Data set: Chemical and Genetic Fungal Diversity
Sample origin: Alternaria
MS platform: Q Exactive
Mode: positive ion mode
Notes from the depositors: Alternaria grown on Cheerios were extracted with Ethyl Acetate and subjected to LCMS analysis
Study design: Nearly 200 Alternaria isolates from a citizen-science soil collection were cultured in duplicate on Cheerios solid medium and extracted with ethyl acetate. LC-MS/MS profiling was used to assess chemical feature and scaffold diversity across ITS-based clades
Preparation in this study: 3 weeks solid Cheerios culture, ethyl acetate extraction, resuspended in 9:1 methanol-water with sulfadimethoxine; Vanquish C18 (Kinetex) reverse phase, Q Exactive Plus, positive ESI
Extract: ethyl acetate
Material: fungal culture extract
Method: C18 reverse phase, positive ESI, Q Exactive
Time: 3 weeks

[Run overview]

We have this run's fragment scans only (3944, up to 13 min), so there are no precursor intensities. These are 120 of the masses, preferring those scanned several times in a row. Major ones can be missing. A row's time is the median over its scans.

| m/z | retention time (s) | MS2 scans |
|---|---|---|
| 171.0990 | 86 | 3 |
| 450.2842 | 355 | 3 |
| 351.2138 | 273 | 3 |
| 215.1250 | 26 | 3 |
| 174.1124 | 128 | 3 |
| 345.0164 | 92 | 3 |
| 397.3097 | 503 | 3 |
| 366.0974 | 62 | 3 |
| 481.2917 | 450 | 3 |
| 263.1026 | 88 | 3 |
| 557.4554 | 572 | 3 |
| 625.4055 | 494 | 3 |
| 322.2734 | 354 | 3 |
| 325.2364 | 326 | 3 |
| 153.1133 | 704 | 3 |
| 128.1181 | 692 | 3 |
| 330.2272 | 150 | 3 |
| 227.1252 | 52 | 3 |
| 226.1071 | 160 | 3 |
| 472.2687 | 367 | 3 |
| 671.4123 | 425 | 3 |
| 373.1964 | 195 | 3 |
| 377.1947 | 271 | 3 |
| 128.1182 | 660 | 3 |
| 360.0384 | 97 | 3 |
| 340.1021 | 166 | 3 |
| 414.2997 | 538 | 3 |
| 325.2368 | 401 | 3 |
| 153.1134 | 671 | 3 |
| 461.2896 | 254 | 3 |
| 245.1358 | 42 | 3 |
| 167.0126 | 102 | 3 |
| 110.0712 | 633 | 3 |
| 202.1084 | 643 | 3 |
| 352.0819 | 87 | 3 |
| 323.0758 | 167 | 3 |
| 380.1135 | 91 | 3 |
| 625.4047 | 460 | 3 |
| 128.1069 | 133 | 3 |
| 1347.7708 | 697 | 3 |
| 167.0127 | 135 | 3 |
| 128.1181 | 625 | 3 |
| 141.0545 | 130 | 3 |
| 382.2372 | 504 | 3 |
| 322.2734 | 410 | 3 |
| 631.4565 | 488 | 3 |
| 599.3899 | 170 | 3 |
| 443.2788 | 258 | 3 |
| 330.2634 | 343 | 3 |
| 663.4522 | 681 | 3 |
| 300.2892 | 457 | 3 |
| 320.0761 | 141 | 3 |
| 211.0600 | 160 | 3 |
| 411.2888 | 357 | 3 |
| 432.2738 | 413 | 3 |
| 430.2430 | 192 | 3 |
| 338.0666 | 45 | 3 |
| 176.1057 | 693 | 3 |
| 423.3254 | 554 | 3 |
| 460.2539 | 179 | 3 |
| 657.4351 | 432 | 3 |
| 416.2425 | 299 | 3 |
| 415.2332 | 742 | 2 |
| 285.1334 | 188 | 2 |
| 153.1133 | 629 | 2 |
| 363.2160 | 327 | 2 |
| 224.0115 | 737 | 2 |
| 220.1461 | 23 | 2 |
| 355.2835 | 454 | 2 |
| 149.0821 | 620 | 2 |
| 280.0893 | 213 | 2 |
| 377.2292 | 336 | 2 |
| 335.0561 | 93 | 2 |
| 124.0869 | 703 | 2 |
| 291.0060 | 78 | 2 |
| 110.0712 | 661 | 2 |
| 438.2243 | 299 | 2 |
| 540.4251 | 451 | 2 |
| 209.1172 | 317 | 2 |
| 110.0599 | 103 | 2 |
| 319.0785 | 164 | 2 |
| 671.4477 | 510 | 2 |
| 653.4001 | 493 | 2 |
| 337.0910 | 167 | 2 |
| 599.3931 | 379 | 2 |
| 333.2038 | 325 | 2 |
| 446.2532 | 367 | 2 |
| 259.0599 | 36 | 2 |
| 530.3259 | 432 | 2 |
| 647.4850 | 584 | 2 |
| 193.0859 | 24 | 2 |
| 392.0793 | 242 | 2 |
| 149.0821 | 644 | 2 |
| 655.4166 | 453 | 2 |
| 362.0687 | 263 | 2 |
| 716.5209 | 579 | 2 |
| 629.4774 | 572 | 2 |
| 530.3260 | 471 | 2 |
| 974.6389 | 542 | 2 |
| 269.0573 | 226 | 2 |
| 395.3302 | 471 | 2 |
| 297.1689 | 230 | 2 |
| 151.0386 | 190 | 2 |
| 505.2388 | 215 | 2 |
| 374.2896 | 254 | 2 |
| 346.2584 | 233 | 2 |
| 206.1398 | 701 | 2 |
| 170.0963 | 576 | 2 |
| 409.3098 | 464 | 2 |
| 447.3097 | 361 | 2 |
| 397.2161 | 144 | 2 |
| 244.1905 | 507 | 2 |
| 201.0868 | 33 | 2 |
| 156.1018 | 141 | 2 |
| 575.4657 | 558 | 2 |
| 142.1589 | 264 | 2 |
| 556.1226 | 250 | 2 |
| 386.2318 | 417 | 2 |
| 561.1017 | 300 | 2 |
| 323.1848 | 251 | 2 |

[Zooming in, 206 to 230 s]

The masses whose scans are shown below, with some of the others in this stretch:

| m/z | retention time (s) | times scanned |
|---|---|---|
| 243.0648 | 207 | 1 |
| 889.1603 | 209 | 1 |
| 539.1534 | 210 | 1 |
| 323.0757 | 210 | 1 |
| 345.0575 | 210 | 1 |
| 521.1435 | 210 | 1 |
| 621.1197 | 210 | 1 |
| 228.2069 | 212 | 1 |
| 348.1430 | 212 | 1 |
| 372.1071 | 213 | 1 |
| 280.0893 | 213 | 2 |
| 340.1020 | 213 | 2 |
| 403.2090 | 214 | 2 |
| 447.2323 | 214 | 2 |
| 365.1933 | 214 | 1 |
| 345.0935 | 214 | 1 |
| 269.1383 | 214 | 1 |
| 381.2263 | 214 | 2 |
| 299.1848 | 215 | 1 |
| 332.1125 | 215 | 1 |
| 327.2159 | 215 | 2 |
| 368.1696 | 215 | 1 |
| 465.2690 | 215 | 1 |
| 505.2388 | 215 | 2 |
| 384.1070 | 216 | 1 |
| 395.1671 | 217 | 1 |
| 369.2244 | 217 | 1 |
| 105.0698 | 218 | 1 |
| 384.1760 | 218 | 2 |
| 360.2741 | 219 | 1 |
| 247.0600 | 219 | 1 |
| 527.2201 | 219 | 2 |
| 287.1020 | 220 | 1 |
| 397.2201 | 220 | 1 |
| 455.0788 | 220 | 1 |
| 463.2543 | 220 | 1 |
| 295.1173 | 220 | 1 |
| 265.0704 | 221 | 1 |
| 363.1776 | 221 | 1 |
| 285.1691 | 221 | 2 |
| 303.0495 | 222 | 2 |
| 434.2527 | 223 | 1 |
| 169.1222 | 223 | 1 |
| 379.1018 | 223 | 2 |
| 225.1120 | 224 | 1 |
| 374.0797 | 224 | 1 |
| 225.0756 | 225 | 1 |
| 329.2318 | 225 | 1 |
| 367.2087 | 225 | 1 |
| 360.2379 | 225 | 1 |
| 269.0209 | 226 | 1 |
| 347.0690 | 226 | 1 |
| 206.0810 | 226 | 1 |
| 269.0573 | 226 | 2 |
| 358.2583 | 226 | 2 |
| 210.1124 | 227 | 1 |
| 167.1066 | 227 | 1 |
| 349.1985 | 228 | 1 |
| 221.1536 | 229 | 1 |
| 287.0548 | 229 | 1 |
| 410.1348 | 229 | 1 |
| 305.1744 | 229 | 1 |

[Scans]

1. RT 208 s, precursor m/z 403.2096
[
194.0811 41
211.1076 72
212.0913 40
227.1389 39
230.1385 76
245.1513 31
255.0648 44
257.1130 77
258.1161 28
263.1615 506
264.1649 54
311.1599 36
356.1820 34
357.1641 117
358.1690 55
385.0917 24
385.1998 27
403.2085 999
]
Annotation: Likely formula C21H32O6 ([M+Na]+, ion C21H32NaO6+). This scan alone may not settle the call. Confidence 0.78.
Assigned peaks: 245.1513: C14H22NaO2+ (C7H10O4 lost); 263.1615: C14H24NaO3+ (C7H8O3 lost); 403.2085: C21H32NaO6+ (precursor)

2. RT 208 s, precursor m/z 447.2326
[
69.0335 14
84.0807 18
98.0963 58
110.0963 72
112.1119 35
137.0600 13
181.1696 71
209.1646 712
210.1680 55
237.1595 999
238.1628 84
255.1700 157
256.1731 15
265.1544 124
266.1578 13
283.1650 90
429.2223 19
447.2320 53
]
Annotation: Formula candidates: C20H35N2O9+, score 0.77. The first would be C20H34N2O9 as [M+H]+. Assuming C20H35N2O9+: peaks explained: 283.1650 C14H23N2O4+, 265.1544 C14H21N2O3+, 255.1700 C13H23N2O3+, 237.1595 C13H21N2O2+, 209.1646 C12H21N2O+, 181.1696 C11H21N2+, 110.0963 C7H12N+, 98.0963 C6H12N+.

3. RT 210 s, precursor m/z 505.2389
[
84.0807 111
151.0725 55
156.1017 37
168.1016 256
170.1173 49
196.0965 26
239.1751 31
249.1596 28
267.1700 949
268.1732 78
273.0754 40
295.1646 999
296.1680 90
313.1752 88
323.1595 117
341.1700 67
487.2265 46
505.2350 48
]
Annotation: Formula only (level 4): C22H36N2O11, [M+H]+.
Assigned peaks: 84.0807: C5H10N+; 168.1016: C9H14NO2+; 170.1173: C9H16NO2+; 267.1700: C14H23N2O3+; 295.1646: C15H23N2O4+; 313.1752: C15H25N2O5+ (C7H12O6 lost); 323.1595: C16H23N2O5+ (C6H14O6 lost); 341.1700: C16H25N2O6+ (C6H12O5 lost); 487.2265: C22H35N2O10+ (H2O lost); 505.2350: C22H37N2O11+ (precursor)

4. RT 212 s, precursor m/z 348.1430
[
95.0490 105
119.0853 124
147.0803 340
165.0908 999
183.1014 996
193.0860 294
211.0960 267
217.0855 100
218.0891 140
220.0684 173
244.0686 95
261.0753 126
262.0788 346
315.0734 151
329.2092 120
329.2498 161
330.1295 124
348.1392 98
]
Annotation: Fragments with one fitting formula: 119.0853 C9H11+, 95.0490 C6H7O+.

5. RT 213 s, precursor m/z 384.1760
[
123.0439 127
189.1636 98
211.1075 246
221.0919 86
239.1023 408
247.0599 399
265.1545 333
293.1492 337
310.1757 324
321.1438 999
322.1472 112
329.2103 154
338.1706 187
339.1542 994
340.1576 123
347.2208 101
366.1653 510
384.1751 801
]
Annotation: Likely formula C17H25N3O7 ([M+H]+, ion C17H26N3O7+). Confidence 0.74. Class: Carboxylic acids and derivatives.
Assigned peaks: 123.0439: C7H7O2+; 189.1636: C14H21+ (C3H5N3O7 lost); 211.1075: C10H15N2O3+ (C7H11NO4 lost); 221.0919: C11H13N2O3+ (C6H13NO4 lost); 239.1023: C11H15N2O4+ (C6H11NO3 lost); 265.1545: C14H21N2O3+ (C3H5NO4 lost); 293.1492: C15H21N2O4+ (C2H5NO3 lost); 310.1757: C15H24N3O4+ (C2H2O3 lost); 321.1438: C16H21N2O5+ (CH5NO2 lost); 338.1706: C16H24N3O5+ (CH2O2 lost); 339.1542: C16H23N2O6+ (CH3NO lost); 366.1653: C17H24N3O6+ (H2O lost); 384.1751: C17H26N3O7+ (precursor)

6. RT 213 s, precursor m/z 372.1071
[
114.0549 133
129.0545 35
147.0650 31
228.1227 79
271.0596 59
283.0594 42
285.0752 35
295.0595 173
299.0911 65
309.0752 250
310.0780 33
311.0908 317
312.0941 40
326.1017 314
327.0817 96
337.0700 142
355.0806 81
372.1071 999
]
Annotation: Ion formula C19H18NO7+; adduct and structure open. Confidence 0.99.
Assigned peaks: 114.0549: C5H8NO2+; 129.0545: C6H9O3+; 147.0650: C6H11O4+; 271.0596: C15H11O5+ (C4H7NO2 lost); 283.0594: C16H11O5+ (C3H7NO2 lost); 285.0752: C16H13O5+ (C3H5NO2 lost); 295.0595: C17H11O5+ (C2H7NO2 lost); 299.0911: C17H15O5+ (C2H3NO2 lost); 309.0752: C18H13O5+ (CH5NO2 lost); 311.0908: C18H15O5+ (CH3NO2 lost); 326.1017: C18H16NO5+ (CH2O2 lost); 337.0700: C19H13O6+ (H2O + NH3 lost); 355.0806: C19H15O7+ (NH3 lost); 372.1071: C19H18NO7+ (precursor)

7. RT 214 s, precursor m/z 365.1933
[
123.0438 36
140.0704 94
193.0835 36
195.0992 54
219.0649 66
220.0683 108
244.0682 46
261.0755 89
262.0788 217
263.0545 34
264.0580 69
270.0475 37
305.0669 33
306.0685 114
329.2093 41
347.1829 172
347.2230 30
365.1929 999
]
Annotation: Ion formula C18H30NaO6+; adduct and structure open. This scan alone may not settle the call.

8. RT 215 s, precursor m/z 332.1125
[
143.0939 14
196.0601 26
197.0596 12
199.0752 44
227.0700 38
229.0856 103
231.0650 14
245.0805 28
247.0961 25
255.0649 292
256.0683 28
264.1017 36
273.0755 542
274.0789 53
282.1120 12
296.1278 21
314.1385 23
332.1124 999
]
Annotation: Tentative composition C17H18NO6+. Confidence 0.74.
Assigned peaks: 196.0601: C9H10NO4+ (C8H8O2 lost); 199.0752: C13H11O2+ (C4H7NO4 lost); 227.0700: C14H11O3+ (C3H7NO3 lost); 229.0856: C14H13O3+ (C3H5NO3 lost); 245.0805: C14H13O4+ (C3H5NO2 lost); 247.0961: C14H15O4+ (C3H3NO2 lost); 255.0649: C15H11O4+ (C2H7NO2 lost); 273.0755: C15H13O5+ (C2H5NO lost); 332.1124: C17H18NO6+ (precursor)

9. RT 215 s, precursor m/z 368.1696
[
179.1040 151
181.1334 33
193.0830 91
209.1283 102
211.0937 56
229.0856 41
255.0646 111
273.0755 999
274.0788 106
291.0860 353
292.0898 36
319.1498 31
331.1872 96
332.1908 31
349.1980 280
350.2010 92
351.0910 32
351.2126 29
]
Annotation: Tentative composition C18H26NO7+. This ion alone may not settle the call. Confidence 0.63.
Assigned peaks: 255.0646: C15H11O4+; 273.0755: C15H13O5+; 291.0860: C15H15O6+

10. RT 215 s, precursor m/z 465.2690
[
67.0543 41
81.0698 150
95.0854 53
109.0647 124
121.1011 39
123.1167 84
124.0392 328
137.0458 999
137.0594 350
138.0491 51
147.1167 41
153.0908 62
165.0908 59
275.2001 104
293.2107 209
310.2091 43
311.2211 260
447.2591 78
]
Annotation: Fragments with one fitting formula: 137.0458 C5H5N4O+, 124.0392 C6H6NO2+, 123.1167 C9H15+, 109.0647 C7H9O+, 95.0854 C7H11+, 81.0698 C6H9+. Formula candidates: C23H37N4O6+, score 0.20.

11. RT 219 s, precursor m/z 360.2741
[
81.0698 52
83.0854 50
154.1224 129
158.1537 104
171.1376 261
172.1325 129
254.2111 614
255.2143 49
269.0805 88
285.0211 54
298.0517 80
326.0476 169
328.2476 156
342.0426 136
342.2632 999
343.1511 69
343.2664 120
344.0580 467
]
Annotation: Likely formula C19H37NO5 ([M+H]+, ion C19H38NO5+). Confidence 0.91.
Assigned peaks: 81.0698: C6H9+; 83.0854: C6H11+; 154.1224: C9H16NO+; 158.1537: C9H20NO+; 171.1376: C10H19O2+ (C9H19NO3 lost); 172.1325: C9H18NO2+ (C10H20O3 lost); 254.2111: C15H28NO2+ (C4H10O3 lost); 328.2476: C18H34NO4+ (CH4O lost); 342.2632: C19H36NO4+ (H2O lost)

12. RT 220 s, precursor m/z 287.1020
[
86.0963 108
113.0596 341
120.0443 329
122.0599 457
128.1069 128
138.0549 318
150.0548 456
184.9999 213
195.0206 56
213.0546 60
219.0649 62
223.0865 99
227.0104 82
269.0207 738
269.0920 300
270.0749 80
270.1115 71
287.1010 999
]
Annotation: Ion formula C15H15N2O4+; adduct and structure open. Confidence 0.99.
Assigned peaks: 113.0596: C6H9O2+ (C9H6N2O2 lost); 120.0443: C7H6NO+ (C8H9NO3 lost); 122.0599: C7H8NO+ (C8H7NO3 lost); 138.0549: C7H8NO2+ (C8H7NO2 lost); 150.0548: C8H8NO2+ (C7H7NO2 lost); 213.0546: C13H9O3+ (C2H6N2O lost); 219.0649: C12H11O4+ (C3H4N2 lost); 223.0865: C14H11N2O+ (CH2O2 + H2O lost); 269.0920: C15H13N2O3+ (H2O lost); 270.0749: C15H12NO4+ (NH3 lost); 287.1010: C15H15N2O4+ (precursor)

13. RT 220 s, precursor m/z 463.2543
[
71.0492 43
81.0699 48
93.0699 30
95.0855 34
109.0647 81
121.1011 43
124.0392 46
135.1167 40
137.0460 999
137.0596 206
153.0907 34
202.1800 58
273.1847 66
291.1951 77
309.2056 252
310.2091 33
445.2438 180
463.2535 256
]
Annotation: Tentative composition C23H35N4O6+. Confidence 0.63.
Assigned peaks: 71.0492: C4H7O+; 81.0699: C6H9+; 109.0647: C7H9O+; 124.0392: C6H6NO2+; 135.1167: C10H15+; 137.0460: C5H5N4O+; 137.0596: C8H9O2+; 202.1800: C11H24NO2+; 273.1847: C18H25O2+ (C5H10N4O4 lost); 291.1951: C18H27O3+ (C5H8N4O3 lost); 309.2056: C18H29O4+ (C5H6N4O2 lost); 445.2438: C23H33N4O5+ (H2O lost); 463.2535: C23H35N4O6+ (precursor)

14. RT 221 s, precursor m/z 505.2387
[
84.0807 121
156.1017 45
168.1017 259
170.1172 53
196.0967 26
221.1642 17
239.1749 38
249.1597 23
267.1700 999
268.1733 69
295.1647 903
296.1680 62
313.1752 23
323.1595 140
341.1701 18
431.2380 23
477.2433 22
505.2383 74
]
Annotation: Formula candidates: C22H37N2O11+, score 0.84; C23H41N2O6S2+, score 0.12. The first would be C22H36N2O11 as [M+H]+. Assuming C22H37N2O11+: peaks explained: 323.1595 C16H23N2O5+, 295.1647 C15H23N2O4+, 267.1700 C14H23N2O3+, 170.1172 C9H16NO2+, 168.1017 C9H14NO2+, 156.1017 C8H14NO2+, 84.0807 C5H10N+.

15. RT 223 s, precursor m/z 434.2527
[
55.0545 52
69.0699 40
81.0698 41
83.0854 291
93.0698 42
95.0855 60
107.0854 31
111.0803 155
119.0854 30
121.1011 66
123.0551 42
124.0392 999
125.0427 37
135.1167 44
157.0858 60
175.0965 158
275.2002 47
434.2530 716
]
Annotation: Tentative composition C24H36NO6+. Confidence 0.63.
Assigned peaks: 55.0545: C4H7+; 81.0698: C6H9+; 83.0854: C6H11+; 93.0698: C7H9+; 95.0855: C7H11+; 111.0803: C7H11O+; 124.0392: C6H6NO2+; 135.1167: C10H15+; 157.0858: C8H13O3+; 175.0965: C8H15O4+; 275.2002: C18H27O2+ (C6H9NO4 lost); 434.2530: C24H36NO6+ (precursor)

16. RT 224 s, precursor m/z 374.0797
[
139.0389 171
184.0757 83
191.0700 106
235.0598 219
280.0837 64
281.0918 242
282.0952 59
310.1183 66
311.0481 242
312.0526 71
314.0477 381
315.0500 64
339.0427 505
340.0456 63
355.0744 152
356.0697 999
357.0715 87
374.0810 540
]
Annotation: Mass differences fit H2O to 356.0697, H2O + NH3 to 339.0427. Formula candidates: C17H16N3O5S+, score 0.77. The first would be C17H15N3O5S as [M+H]+. Assuming C17H16N3O5S+: fragment formulas: 356.0697 C17H14N3O4S+, 339.0427 C17H11N2O4S+, 314.0477 C16H12NO4S+, 311.0481 C16H11N2O3S+, 310.1183 C17H16N3O3+, 281.0918 C16H13N2O3+, 235.0598 C12H11O5+, 191.0700 C11H11O3+, 139.0389 C7H7O3+.

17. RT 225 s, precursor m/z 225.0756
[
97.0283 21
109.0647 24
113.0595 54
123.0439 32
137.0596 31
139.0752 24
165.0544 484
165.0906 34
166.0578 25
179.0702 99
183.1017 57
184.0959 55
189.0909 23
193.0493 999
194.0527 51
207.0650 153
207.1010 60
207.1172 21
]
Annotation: Likely formula C11H12O5 ([M+H]+, ion C11H13O5+). Confidence 0.93.
Assigned peaks: 113.0595: C6H9O2+ (C5H4O3 lost); 165.0544: C9H9O3+ (C2H4O2 lost); 179.0702: C10H11O3+ (CH2O2 lost); 193.0493: C10H9O4+ (CH4O lost); 207.0650: C11H11O4+ (H2O lost)

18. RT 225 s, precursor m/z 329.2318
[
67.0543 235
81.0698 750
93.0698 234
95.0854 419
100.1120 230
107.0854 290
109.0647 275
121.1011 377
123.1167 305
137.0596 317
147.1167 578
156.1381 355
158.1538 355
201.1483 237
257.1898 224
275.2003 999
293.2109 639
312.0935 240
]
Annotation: Ion formula C18H33O5+; adduct and structure open. Confidence 1.00.
Assigned peaks: 67.0543: C5H7+; 81.0698: C6H9+; 93.0698: C7H9+; 95.0854: C7H11+; 107.0854: C8H11+; 109.0647: C7H9O+; 123.1167: C9H15+; 137.0596: C8H9O2+; 147.1167: C11H15+; 201.1483: C11H21O3+ (C7H12O2 lost); 257.1898: C18H25O+; 275.2003: C18H27O2+ (3 H2O lost); 293.2109: C18H29O3+ (2 H2O lost)

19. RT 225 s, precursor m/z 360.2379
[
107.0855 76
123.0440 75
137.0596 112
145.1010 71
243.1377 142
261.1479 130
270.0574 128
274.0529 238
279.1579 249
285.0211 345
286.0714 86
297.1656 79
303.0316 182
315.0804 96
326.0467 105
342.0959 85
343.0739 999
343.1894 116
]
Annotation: Tentative composition C18H34NO6+. This ion alone may not settle the call. Some main peaks are unassigned, so the spectrum may be mixed.

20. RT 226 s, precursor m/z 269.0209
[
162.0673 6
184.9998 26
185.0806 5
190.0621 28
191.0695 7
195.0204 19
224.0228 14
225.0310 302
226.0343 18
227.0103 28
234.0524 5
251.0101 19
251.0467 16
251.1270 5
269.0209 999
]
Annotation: Reads as metal adduct ion. Confidence 0.59.

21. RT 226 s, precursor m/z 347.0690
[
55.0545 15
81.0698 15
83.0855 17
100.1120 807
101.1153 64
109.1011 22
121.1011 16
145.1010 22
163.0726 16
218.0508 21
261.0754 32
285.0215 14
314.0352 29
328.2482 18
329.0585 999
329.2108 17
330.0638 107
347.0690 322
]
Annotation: Tentative composition C16H15N2O5S+. This ion alone may not settle the call. Confidence 0.84.
Assigned peaks: 329.0585: C16H13N2O4S+ (H2O lost); 347.0690: C16H15N2O5S+ (precursor)

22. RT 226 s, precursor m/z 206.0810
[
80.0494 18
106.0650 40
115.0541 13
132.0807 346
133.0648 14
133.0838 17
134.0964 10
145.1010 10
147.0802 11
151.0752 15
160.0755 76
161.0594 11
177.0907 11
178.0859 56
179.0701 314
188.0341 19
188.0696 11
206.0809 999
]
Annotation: Ion formula C11H12NO3+; adduct and structure open. Confidence 0.98.
Assigned peaks: 80.0494: C5H6N+ (C6H6O3 lost); 106.0650: C7H8N+ (C4H4O3 lost); 132.0807: C9H10N+ (C2H2O3 lost); 133.0648: C9H9O+ (C2H3NO2 lost); 151.0752: C9H11O2+ (C2HNO lost); 160.0755: C10H10NO+ (CH2O2 lost); 178.0859: C10H12NO2+ (CO lost); 179.0701: C10H11O3+ (HCN lost); 206.0809: C11H12NO3+ (precursor)

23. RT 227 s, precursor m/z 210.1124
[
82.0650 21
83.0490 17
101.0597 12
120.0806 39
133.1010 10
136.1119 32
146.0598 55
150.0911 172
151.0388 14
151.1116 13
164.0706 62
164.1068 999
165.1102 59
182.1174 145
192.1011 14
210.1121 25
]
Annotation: Ion formula C11H16NO3+; adduct and structure open. Confidence 1.00.
Assigned peaks: 146.0598: C9H8NO+; 150.0911: C9H12NO+ (C2H4O2 lost); 164.0706: C9H10NO2+ (C2H6O lost); 164.1068: C10H14NO+ (CH2O2 lost); 182.1174: C10H16NO2+ (CO lost); 210.1121: C11H16NO3+ (precursor)

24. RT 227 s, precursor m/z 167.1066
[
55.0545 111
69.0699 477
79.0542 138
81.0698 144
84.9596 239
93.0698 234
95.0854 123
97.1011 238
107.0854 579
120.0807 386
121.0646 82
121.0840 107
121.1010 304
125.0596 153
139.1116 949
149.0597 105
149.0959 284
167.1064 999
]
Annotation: Precursor ion composition C10H15O2+; no structure assigned.
Assigned peaks: 55.0545: C4H7+ (C6H8O2 lost); 69.0699: C5H9+ (C5H6O2 lost); 79.0542: C6H7+ (C4H8O2 lost); 81.0698: C6H9+ (C4H6O2 lost); 93.0698: C7H9+ (C3H6O2 lost); 95.0854: C7H11+ (C3H4O2 lost); 97.1011: C7H13+ (C3H2O2 lost); 107.0854: C8H11+ (C2H4O2 lost); 121.0646: C8H9O+ (C2H6O lost); 125.0596: C7H9O2+ (C3H6 lost); 139.1116: C9H15O+ (CO lost); 149.0959: C10H13O+ (H2O lost); 167.1064: C10H15O2+ (precursor)

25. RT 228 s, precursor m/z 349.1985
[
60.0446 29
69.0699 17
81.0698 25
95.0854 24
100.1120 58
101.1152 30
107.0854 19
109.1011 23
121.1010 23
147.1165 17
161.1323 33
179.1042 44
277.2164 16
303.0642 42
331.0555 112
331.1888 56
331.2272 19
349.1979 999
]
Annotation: Tentative composition C18H30NaO5+. The call may need more than this one scan. Confidence 0.54.
Assigned peaks: 69.0699: C5H9+; 81.0698: C6H9+; 95.0854: C7H11+; 107.0854: C8H11+; 109.1011: C8H13+; 147.1165: C11H15+; 161.1323: C12H17+ (C6H13NaO5 lost); 179.1042: C9H16NaO2+ (C9H14O3 lost); 331.1888: C18H28NaO4+ (H2O lost); 349.1979: C18H30NaO5+ (precursor)

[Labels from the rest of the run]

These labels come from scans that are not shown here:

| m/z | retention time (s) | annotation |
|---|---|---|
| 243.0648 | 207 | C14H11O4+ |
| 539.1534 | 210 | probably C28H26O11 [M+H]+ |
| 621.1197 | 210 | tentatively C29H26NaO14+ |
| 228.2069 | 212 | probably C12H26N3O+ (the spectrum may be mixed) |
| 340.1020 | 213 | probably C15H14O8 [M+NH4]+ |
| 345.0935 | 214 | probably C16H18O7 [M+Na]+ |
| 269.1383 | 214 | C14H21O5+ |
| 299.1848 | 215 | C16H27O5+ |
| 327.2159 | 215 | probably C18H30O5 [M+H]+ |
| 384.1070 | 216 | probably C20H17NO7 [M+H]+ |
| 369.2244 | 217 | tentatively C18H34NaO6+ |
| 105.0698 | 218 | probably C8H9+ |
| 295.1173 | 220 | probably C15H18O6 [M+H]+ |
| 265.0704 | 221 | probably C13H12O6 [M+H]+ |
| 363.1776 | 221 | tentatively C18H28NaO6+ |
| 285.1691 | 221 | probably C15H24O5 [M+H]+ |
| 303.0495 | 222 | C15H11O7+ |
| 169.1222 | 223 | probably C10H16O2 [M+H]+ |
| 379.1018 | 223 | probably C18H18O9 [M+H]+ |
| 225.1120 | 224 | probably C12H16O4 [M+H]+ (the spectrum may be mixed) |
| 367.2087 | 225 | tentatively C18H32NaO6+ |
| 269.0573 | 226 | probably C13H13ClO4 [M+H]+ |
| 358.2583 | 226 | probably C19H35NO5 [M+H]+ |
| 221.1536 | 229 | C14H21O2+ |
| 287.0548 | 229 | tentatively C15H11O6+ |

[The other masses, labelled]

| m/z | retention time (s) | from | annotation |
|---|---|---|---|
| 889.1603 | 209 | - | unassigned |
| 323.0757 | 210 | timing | probably [M+H]+ of the molecule that gives 340.1020 (C15H14O8) |
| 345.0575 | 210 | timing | probably [M+Na]+ of the molecule that gives 340.1020 (C15H14O8) |
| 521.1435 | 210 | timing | probably [M+H-H2O]+ of the molecule that gives 539.1534 (C28H26O11) |
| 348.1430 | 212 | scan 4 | unassigned |
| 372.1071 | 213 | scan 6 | C19H18NO7+ |
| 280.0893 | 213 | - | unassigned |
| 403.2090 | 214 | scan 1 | probably C21H32O6 [M+Na]+ |
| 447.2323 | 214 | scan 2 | unassigned |
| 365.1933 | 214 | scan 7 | probably C18H30NaO6+ |
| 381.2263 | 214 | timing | probably [M+H]+ of the molecule that gives 403.2090 (C21H32O6) |
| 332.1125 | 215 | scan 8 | tentatively C17H18NO6+ |
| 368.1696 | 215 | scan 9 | tentatively C18H26NO7+ |
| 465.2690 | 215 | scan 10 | unassigned |
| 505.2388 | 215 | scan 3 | probably C22H36N2O11 [M+H]+ |
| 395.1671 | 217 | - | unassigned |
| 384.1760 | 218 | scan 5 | probably C17H25N3O7 [M+H]+ |
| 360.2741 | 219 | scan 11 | probably C19H37NO5 [M+H]+ |
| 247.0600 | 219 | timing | probably [M+H-H2O]+ of the molecule that gives 265.0704 (C13H12O6) |
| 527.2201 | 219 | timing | probably [M+Na]+ of the molecule that gives 505.2388 (C22H36N2O11) |
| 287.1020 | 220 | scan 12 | C15H15N2O4+ |
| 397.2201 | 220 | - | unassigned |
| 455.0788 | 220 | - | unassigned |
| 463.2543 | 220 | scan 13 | tentatively C23H35N4O6+ |
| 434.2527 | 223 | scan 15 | tentatively C24H36NO6+ |
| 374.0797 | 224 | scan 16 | unassigned |
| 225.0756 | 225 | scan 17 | probably C11H12O5 [M+H]+ |
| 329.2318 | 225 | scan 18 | C18H33O5+ |
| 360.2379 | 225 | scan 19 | tentatively C18H34NO6+ (the spectrum may be mixed) |
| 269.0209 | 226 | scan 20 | probably a metal adduct ion |
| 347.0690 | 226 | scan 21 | tentatively C16H15N2O5S+ |
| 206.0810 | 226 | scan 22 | C11H12NO3+ |
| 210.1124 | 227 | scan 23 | C11H16NO3+ |
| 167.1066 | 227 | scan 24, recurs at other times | C10H15O2+ (perhaps background, or a peak's tail) |
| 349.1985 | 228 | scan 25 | tentatively C18H30NaO5+ |
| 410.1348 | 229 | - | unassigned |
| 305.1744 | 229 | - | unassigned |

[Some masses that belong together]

- At 210 s, 2 masses probably come from one molecule, C28H26O11: 539.1534 [M+H]+ and 521.1435 [M+H-H2O]+.
- At 213 s, 3 masses probably come from one molecule, C15H14O8: 340.1020 [M+NH4]+, 323.0757 [M+H]+ and 345.0575 [M+Na]+.
- At 214 s, 2 masses probably come from one molecule, C21H32O6: 403.2090 [M+Na]+ and 381.2263 [M+H]+.
- At 215 s, 2 masses probably come from one molecule, C22H36N2O11: 505.2388 [M+H]+ and 527.2201 [M+Na]+.
- At 221 s, 2 masses probably come from one molecule, C13H12O6: 265.0704 [M+H]+ and 247.0600 [M+H-H2O]+.